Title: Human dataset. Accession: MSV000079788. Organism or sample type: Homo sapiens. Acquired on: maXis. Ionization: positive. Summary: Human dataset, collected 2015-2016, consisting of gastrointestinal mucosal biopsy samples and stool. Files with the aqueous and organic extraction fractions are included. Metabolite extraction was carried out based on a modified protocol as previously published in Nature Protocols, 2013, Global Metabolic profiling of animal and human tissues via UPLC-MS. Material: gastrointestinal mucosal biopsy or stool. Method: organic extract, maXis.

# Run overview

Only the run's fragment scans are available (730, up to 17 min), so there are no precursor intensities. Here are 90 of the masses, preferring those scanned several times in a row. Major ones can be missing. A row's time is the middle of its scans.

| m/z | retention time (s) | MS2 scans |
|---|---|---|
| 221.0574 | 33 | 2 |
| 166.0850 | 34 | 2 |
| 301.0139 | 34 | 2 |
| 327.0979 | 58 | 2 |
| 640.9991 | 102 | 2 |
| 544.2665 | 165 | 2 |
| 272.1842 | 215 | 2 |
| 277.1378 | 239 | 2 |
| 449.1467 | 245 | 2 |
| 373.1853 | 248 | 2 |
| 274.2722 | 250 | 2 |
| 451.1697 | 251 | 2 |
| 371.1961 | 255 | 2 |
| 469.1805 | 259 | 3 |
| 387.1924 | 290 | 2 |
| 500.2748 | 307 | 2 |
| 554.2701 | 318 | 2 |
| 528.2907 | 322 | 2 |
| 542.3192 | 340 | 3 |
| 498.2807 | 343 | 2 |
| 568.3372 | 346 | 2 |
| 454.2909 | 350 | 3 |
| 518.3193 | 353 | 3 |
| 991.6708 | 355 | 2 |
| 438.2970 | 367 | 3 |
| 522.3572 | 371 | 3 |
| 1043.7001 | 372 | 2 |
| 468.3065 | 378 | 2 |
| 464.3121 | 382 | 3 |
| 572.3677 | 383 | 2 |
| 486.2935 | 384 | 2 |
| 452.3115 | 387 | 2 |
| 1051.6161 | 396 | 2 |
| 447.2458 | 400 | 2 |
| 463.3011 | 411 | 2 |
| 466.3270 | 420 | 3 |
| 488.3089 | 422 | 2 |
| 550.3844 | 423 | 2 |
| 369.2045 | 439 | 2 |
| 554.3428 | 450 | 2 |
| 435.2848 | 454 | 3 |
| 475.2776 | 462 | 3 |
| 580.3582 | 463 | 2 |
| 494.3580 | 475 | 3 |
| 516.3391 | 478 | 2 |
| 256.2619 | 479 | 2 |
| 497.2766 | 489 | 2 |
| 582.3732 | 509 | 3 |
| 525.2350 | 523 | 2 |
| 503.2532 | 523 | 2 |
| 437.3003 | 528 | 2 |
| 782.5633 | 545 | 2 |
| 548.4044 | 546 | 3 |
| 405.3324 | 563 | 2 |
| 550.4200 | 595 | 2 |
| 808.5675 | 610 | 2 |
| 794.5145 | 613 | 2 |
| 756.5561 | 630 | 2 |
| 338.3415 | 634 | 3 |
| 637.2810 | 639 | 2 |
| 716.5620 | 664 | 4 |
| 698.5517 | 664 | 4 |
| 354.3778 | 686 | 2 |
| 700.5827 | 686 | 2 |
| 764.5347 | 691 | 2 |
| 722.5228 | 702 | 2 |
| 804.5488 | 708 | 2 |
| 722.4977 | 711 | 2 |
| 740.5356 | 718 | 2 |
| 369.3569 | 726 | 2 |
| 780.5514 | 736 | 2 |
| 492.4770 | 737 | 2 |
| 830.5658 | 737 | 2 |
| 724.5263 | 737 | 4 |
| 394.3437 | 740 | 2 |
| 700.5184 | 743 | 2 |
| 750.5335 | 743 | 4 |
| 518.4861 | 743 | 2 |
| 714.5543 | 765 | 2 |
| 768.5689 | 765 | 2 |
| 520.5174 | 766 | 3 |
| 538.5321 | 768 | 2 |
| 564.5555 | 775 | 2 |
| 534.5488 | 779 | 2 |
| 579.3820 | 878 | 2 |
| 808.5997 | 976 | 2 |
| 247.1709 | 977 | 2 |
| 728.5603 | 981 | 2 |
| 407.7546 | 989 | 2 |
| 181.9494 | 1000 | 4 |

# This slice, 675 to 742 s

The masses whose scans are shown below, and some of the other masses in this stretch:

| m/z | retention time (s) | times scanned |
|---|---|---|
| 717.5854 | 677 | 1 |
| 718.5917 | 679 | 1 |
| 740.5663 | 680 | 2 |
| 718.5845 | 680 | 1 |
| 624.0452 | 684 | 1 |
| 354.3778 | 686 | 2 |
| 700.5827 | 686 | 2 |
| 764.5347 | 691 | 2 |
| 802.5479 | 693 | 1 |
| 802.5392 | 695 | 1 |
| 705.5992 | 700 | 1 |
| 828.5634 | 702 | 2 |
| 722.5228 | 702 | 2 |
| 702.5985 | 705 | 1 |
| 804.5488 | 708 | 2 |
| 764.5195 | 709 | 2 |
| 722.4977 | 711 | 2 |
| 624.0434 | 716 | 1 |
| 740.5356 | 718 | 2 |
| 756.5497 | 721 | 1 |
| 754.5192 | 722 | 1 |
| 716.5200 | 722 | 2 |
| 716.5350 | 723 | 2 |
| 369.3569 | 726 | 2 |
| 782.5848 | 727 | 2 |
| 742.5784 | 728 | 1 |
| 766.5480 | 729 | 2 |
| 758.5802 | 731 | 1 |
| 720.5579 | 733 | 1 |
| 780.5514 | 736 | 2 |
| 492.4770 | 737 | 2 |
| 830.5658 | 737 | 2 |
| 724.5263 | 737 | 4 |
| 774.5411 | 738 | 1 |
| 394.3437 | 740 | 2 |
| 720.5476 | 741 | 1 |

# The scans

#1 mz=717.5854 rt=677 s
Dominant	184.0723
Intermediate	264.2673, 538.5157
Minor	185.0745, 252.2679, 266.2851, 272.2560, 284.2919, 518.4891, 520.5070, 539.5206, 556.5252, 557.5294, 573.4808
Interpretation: Lipid: SM 35:1;O2 (C40H81N2O6P, [M+H]+). Only the total of carbons and double bonds is known.
Assigned peaks: 538.5157: C34H68NO3+ loss of C6H14NO3P; 284.2919: C18H38NO+; 266.2851: C18H36N+; 264.2673: C18H34N+

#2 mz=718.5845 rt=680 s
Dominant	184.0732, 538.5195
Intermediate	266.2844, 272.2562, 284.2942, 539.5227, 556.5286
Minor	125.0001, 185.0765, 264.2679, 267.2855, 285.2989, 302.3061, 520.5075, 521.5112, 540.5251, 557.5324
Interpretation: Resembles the [M+H]+ spectrum of HexCer 34:0;O2 (m/z 702.5878); the precursor differs by +O. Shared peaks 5, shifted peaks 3. That gives C40H79NO9 ([M+H]+). Likely change: an extra oxygen (hydroxylated or oxidized form). The link is tentative.
Assigned peaks: 538.5195: C34H68NO3+ loss of C6H12O6; 520.5075: C34H66NO2+ loss of C6H14O7; 302.3061: C18H40NO2+; 284.2942: C18H38NO+; 272.2562: C16H34NO2+; 266.2844: C18H36N+

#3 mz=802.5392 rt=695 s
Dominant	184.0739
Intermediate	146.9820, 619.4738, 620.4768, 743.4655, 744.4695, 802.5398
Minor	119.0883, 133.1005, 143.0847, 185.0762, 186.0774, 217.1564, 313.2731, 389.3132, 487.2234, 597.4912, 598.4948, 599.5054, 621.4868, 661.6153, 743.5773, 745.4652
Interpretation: The ion is C44H78NNaO8P+. Likely class: Glycerophospholipids.
Assigned peaks: 802.5398: C44H78NNaO8P+ precursor; 743.4655: C41H69NaO8P+ loss of C3H9N; 619.4738: C41H63O4+; 487.2234: C25H37NaO6P+; 313.2731: C19H37O3+; 146.9820: C2H5NaO4P+

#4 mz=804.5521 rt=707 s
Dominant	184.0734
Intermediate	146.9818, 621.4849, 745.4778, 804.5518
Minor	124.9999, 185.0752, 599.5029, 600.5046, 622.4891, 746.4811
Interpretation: [M+H]+ of PC 38:7, C46H78NO8P.
Assigned peaks: 804.5518: C46H79NO8P+ precursor; 745.4778: C43H70O8P+ loss of C3H9N; 599.5029: C39H67O4+

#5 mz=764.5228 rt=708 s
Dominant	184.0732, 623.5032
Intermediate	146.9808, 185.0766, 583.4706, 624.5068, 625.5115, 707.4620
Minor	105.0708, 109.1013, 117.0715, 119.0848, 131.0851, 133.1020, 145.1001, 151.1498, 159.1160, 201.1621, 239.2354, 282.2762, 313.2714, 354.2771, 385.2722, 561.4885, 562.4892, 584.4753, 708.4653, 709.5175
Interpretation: The ion is C43H75NO8P+.
Assigned peaks: 709.5175: C41H74O7P+ loss of C2HNO; 707.4620: C40H68O8P+ loss of C3H7N; 623.5032: C41H67O4+ loss of C2H8NO4P; 313.2714: C19H37O3+; 282.2762: C18H36NO+; 239.2354: C16H31O+; 145.1001: C11H13+; 133.1020: C10H13+; 131.0851: C10H11+; 119.0848: C9H11+; 109.1013: C8H13+

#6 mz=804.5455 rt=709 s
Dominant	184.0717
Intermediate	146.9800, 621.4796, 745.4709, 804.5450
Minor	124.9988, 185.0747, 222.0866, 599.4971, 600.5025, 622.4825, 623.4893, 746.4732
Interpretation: The ion is C44H80NNaO8P+.
Assigned peaks: 804.5450: C44H80NNaO8P+ precursor; 746.4732: C40H70NNaO8P+ loss of C4H10; 745.4709: C41H71NaO8P+ loss of C3H9N; 146.9800: C2H5NaO4P+

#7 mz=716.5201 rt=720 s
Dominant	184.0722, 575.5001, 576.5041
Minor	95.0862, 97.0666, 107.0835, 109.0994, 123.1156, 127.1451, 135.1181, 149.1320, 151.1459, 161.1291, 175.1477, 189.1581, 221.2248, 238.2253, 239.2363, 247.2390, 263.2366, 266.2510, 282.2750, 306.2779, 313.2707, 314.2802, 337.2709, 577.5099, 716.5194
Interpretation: The ion is C39H75NO8P+.
Assigned peaks: 716.5194: C39H75NO8P+ precursor; 575.5001: C37H67O4+ loss of C2H8NO4P; 337.2709: C21H37O3+; 313.2707: C19H37O3+; 306.2779: C20H36NO+; 263.2366: C18H31O+; 109.0994: C8H13+

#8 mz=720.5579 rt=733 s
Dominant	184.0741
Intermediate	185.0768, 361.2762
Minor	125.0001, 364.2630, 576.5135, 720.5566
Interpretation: [M+H]+ of PC 31:0, C39H78NO8P.
Assigned peaks: 720.5566: C39H79NO8P+ precursor; 125.0001: C2H6O4P+

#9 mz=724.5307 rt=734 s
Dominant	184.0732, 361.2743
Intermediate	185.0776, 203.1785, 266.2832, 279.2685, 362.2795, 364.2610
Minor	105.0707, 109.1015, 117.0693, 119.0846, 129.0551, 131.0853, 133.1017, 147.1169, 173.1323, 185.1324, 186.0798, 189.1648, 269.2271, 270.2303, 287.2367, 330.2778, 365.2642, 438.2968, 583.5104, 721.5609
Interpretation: The ion is C41H75NO7P+. A better scan would help confirm this.
Assigned peaks: 583.5104: C39H67O3+ loss of C2H8NO4P; 438.2968: C21H45NO6P+; 361.2743: C23H37O3+; 330.2778: C22H36NO+; 287.2367: C20H31O+; 279.2685: C19H35O+; 269.2271: C20H29+; 266.2832: C18H36N+; 203.1785: C15H23+; 185.1324: C14H17+; 173.1323: C13H17+; 147.1169: C11H15+; 133.1017: C10H13+; 131.0853: C10H11+; 129.0551: C6H9O3+; 117.0693: C9H9+; 109.1015: C8H13+; 105.0707: C8H9+

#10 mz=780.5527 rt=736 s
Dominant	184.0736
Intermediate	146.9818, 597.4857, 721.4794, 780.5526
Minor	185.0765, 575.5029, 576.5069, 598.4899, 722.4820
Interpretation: Best ion formula, uncertain: C42H80NNaO8P+.
Assigned peaks: 780.5526: C42H80NNaO8P+ precursor; 721.4794: C39H71NaO8P+ loss of C3H9N; 146.9818: C2H5NaO4P+

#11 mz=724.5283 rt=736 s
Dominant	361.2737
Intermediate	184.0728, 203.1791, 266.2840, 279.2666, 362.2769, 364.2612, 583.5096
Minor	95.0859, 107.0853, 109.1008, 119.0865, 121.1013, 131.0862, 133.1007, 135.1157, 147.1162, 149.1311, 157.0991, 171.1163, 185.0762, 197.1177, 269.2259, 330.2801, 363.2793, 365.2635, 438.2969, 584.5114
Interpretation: The ion is C41H75NO7P+.
Assigned peaks: 583.5096: C39H67O3+ loss of C2H8NO4P; 438.2969: C21H45NO6P+; 361.2737: C23H37O3+; 330.2801: C22H36NO+; 279.2666: C19H35O+; 269.2259: C20H29+; 266.2840: C18H36N+; 203.1791: C15H23+; 171.1163: C13H15+; 147.1162: C11H15+; 135.1157: C10H15+; 133.1007: C10H13+; 121.1013: C9H13+; 119.0865: C9H11+; 109.1008: C8H13+; 107.0853: C8H11+

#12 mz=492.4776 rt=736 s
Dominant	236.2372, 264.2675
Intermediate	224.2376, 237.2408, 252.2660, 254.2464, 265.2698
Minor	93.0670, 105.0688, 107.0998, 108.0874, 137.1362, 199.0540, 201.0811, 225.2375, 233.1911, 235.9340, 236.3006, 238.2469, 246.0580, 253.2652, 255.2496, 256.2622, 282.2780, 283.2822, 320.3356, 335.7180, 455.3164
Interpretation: Cer 32:1;O2, C32H63NO3, [M+H-H2O]+; ceramide by its class-specific fragments. Only the total of carbons and double bonds is known.
Assigned peaks: 282.2780: C18H36NO+; 264.2675: C18H34N+; 256.2622: C16H34NO+; 254.2464: C16H32NO+; 252.2660: C17H34N+; 236.2372: C16H30N+; 224.2376: C15H30N+; 105.0688: C8H9+

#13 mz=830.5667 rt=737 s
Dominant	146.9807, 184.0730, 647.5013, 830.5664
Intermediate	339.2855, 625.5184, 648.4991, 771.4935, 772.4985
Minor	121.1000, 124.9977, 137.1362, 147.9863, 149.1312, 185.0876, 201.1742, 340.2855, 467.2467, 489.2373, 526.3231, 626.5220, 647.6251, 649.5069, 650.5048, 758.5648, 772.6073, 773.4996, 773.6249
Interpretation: The ion is C46H82NNaO8P+. Likely class: Glycerophospholipids.
Assigned peaks: 830.5664: C46H82NNaO8P+ precursor; 771.4935: C43H73NaO8P+ loss of C3H9N; 489.2373: C25H39NaO6P+; 149.1312: C11H17+; 146.9807: C2H5NaO4P+; 121.1000: C9H13+

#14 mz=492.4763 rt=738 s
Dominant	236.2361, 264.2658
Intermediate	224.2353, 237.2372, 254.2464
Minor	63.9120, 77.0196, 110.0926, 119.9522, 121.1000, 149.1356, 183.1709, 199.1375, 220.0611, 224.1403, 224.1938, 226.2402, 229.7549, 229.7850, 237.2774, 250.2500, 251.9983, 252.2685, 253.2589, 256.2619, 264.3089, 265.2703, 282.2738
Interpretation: Level 3: Cer 32:1;O2 | C32H63NO3 | [M+H-H2O]+. Sum composition; the individual chains are not resolved.
Assigned peaks: 264.2658: C18H34N+; 256.2619: C16H34NO+; 254.2464: C16H32NO+; 252.2685: C17H34N+; 250.2500: C17H32N+; 236.2361: C16H30N+; 224.2353: C15H30N+; 121.1000: C9H13+

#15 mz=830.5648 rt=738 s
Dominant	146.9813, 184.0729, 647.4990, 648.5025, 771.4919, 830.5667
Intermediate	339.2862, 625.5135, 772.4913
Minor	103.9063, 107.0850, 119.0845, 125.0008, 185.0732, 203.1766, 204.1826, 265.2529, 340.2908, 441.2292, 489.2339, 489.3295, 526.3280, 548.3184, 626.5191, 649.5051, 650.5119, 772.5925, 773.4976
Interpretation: The ion is C46H82NNaO8P+. Likely class: Glycerophospholipids.
Assigned peaks: 830.5667: C46H82NNaO8P+ precursor; 772.4913: C42H72NNaO8P+ loss of C4H10; 771.4919: C43H73NaO8P+ loss of C3H9N; 648.5025: C37H72NNaO4P+ loss of C9H10O4; 626.5191: C35H74NNaO4P+; 489.2339: C25H39NaO6P+; 265.2529: C18H33O+; 146.9813: C2H5NaO4P+; 119.0845: C9H11+; 107.0850: C8H11+

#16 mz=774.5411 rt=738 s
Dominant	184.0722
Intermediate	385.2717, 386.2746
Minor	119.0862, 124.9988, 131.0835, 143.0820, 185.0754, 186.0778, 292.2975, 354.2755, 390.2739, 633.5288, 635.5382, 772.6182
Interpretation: The ion is C45H77NO7P+.
Assigned peaks: 390.2739: C20H41NO4P+

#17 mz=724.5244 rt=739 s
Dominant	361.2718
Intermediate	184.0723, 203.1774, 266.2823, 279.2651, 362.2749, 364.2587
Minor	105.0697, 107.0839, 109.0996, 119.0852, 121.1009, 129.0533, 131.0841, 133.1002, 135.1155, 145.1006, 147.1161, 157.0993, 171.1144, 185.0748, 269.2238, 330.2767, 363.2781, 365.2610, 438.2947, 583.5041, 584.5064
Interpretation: The ion is C41H75NO7P+.
Assigned peaks: 583.5041: C39H67O3+ loss of C2H8NO4P; 364.2587: C18H39NO4P+; 361.2718: C23H37O3+; 330.2767: C22H36NO+; 279.2651: C19H35O+; 269.2238: C20H29+; 266.2823: C18H36N+; 203.1774: C15H23+; 147.1161: C11H15+; 135.1155: C10H15+; 133.1002: C10H13+; 129.0533: C6H9O3+; 119.0852: C9H11+; 107.0839: C8H11+

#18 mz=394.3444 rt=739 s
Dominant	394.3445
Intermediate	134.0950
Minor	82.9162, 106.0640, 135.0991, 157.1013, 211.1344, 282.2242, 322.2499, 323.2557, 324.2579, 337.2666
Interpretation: Ion C28H44N+, likely [M+H]+ of C28H43N; structure open.
Assigned peaks: 394.3445: C28H44N+ precursor; 322.2499: C23H32N+ loss of C5H12; 134.0950: C9H12N+

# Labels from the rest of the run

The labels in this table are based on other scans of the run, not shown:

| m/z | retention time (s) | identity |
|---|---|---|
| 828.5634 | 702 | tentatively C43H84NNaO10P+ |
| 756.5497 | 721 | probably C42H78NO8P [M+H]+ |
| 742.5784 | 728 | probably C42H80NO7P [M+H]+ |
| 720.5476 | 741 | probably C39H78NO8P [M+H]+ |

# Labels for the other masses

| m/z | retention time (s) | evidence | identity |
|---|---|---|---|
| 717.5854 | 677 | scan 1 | SM 35:1;O2, C40H81N2O6P [M+H]+ |
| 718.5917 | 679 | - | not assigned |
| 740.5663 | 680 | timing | probably [M+Na]+ of the molecule that gives 718.5845 (C40H79NO9) |
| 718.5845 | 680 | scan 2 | probably C40H79NO9 [M+H]+ |
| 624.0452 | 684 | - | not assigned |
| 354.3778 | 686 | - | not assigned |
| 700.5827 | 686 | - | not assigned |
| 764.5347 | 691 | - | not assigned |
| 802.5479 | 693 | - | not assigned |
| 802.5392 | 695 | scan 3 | C44H78NNaO8P+ |
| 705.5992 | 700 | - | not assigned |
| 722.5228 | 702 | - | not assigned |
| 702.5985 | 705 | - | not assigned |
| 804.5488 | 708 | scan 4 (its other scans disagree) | PC 38:7, C46H78NO8P [M+H]+ |
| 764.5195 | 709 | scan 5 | C43H75NO8P+ |
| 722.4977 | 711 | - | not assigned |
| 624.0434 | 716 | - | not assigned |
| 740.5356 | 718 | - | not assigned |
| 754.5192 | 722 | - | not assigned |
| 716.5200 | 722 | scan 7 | C39H75NO8P+ |
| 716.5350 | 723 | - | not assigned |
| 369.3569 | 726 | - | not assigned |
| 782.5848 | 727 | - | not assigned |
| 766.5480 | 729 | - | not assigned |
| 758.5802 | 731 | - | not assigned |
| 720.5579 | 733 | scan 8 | PC 31:0, C39H78NO8P [M+H]+ |
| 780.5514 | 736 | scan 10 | tentatively C42H80NNaO8P+ |
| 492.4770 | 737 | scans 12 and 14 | Cer 32:1;O2, C32H63NO3 [M+H-H2O]+ |
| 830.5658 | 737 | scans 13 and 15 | C46H82NNaO8P+ |
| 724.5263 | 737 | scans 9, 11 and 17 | probably C41H75NO7P+ |
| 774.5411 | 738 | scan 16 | C45H77NO7P+ |
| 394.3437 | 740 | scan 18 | probably C28H43N [M+H]+ |

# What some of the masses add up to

- At 680 s, 2 masses probably come from one molecule, C40H79NO9: 718.5845 [M+H]+ and 740.5663 [M+Na]+.